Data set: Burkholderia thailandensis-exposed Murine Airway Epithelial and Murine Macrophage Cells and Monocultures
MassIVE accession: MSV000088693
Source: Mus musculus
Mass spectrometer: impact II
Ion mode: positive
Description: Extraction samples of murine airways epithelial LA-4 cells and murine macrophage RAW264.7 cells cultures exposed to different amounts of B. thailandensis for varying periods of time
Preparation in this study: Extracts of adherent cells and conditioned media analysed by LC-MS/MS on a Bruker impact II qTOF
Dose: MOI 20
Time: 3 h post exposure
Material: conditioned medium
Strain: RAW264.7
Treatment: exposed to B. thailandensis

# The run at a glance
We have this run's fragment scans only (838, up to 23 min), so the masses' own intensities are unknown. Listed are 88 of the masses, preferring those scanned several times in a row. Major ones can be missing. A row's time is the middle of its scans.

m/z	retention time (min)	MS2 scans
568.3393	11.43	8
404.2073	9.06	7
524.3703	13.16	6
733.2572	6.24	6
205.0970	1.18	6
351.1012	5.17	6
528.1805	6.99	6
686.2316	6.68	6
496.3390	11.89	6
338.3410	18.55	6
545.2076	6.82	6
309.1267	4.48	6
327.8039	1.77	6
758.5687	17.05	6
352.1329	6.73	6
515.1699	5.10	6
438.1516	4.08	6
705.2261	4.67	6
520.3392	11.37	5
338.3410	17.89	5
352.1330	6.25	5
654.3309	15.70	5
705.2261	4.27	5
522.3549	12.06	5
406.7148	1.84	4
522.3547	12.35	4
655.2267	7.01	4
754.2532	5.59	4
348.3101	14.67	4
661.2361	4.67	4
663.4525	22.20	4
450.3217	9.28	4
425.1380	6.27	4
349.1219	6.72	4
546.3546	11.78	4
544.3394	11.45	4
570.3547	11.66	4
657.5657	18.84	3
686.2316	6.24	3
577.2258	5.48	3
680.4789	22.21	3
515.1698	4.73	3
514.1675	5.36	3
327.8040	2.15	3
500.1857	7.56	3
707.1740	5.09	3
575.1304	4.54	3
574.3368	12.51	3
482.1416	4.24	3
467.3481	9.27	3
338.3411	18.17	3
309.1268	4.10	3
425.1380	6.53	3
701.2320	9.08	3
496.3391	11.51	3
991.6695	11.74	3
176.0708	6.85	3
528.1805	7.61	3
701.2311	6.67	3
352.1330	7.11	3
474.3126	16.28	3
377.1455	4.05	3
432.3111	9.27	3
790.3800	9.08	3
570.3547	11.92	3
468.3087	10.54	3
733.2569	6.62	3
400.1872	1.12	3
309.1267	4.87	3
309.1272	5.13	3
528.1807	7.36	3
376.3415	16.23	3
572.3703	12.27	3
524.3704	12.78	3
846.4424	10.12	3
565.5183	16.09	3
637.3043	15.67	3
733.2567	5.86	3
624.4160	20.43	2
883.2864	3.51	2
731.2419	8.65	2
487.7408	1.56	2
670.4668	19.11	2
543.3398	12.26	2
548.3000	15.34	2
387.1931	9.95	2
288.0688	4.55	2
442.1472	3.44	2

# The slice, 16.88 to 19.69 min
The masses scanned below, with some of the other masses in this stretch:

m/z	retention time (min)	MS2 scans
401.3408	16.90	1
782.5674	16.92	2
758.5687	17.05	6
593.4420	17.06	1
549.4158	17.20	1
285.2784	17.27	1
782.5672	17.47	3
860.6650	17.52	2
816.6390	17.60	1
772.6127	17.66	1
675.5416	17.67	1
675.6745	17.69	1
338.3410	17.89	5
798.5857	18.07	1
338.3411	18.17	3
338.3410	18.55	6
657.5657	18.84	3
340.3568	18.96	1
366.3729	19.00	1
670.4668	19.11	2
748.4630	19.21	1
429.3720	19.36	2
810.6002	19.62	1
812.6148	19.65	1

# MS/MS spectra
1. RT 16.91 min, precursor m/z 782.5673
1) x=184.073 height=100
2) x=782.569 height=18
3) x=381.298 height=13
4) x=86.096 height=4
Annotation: Ion C44H81NO8P+, likely [M+H]+ of C44H80NO8P; structure open. Estimated probability 0.94. Class: Glycerophospholipids.
Peak formulas, by exact mass:
  782.569 C44H81NO8P+ precursor
  381.298 C23H41O4+
  184.073 C5H15NO4P+
  86.096 C5H12N+

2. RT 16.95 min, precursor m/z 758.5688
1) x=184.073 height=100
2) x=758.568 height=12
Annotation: Probably PC 34:2, C42H80NO8P, as [M+H]+. Estimated probability 0.88.
Peak formulas, by exact mass:
  758.568 C42H81NO8P+ precursor
  184.073 C5H15NO4P+

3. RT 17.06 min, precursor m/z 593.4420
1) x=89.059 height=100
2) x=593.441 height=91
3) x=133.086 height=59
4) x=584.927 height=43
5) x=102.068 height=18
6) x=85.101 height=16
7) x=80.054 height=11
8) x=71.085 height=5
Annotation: By mass alone: 89.059 C4H9O2+, 85.101 C6H13+, 71.085 C5H11+.

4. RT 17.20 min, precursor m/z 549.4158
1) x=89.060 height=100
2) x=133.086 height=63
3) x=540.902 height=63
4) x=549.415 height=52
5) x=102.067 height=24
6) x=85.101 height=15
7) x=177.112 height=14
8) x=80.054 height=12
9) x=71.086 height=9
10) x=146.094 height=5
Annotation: By mass alone: 89.060 C4H9O2+, 85.101 C6H13+, 71.086 C5H11+.

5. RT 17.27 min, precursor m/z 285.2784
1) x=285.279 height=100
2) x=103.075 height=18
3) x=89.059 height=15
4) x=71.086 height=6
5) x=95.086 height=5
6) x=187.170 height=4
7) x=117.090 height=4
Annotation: [M+H]+ of C18H36O2; a weak lead is stearic acid, CCCCCCCCCCCCCCCCCC(=O)O or something close to it. Estimated probability 0.51. Class: Fatty Acyls.
Peak formulas, by exact mass:
  285.279 C18H37O2+ precursor
  187.170 C11H23O2+
  103.075 C5H11O2+
  95.086 C7H11+
  71.086 C5H11+

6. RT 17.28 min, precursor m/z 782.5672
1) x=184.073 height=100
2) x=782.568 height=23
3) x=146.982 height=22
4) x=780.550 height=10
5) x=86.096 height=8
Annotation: Ion C44H81NO8P+, likely [M+H]+ of C44H80NO8P; structure open. Estimated probability 0.86. Class: Glycerophospholipids. A better scan would help confirm this.
Peak formulas, by exact mass:
  782.568 C44H81NO8P+ precursor
  184.073 C5H15NO4P+
  86.096 C5H12N+

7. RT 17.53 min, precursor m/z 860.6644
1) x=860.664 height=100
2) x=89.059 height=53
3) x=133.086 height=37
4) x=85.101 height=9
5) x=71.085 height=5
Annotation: [M+NH4]+ of C44H90O14; a weak lead is CCCCCCCCCCCCCCCCCCOCCOCCOCCOCCOCCOCCOCCOCCOCCOCCOCCOCCOCCO or something close to it. Estimated probability 0.66.
Peak formulas, by exact mass:
  860.664 C44H94NO14+ precursor
  133.086 C6H13O3+
  89.059 C4H9O2+
  85.101 C6H13+
  71.085 C5H11+

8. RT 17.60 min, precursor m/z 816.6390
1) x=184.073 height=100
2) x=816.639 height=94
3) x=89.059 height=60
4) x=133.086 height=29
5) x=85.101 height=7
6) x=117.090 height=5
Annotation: By mass alone: 133.086 C6H13O3+, 89.059 C4H9O2+, 85.101 C6H13+.

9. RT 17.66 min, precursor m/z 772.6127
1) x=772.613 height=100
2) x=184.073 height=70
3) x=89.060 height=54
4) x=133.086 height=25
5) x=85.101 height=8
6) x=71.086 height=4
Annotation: By mass alone: 89.060 C4H9O2+, 85.101 C6H13+, 71.086 C5H11+.

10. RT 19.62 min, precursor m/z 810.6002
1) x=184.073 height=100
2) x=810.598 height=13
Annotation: Ion C46H85NO8P+, likely [M+H]+ of C46H84NO8P; structure open. Estimated probability 0.85.
Peak formulas, by exact mass:
  810.598 C46H85NO8P+ precursor
  184.073 C5H15NO4P+

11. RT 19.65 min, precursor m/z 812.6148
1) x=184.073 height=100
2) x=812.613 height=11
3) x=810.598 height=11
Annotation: Ion C46H87NO8P+, likely [M+H]+ of C46H86NO8P; structure open. Estimated probability 0.74.
Peak formulas, by exact mass:
  812.613 C46H87NO8P+ precursor
  184.073 C5H15NO4P+

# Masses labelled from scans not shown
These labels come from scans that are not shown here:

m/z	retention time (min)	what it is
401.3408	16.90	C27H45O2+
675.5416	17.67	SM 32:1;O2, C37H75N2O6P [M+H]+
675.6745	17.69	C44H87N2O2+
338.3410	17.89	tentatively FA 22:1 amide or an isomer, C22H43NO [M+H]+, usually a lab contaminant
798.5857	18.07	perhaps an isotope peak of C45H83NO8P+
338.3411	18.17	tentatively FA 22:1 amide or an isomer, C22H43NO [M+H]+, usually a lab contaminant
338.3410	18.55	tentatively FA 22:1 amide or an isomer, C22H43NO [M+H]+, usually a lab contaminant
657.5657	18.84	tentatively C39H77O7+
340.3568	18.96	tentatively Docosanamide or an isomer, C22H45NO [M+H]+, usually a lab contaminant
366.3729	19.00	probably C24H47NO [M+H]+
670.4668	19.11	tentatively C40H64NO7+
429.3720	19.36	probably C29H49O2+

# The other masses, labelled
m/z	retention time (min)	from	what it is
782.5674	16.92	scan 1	probably C44H80NO8P [M+H]+
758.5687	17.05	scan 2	likely PC 34:2, C42H80NO8P [M+H]+
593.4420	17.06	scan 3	unassigned
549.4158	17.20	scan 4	unassigned
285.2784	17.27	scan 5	tentatively stearic acid or an isomer, C18H36O2 [M+H]+
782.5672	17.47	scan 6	probably C44H80NO8P [M+H]+
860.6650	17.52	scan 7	tentatively CCCCCCCCCCCCCCCCCCOCCOCCOCCOCCOCCOCCOCCOCCOCCOCCOCCOCCOCCO or an isomer, C44H90O14 [M+NH4]+, usually a lab contaminant
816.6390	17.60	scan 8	unassigned
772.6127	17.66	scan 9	unassigned
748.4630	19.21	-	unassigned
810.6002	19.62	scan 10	probably C46H84NO8P [M+H]+
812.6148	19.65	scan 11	probably C46H86NO8P [M+H]+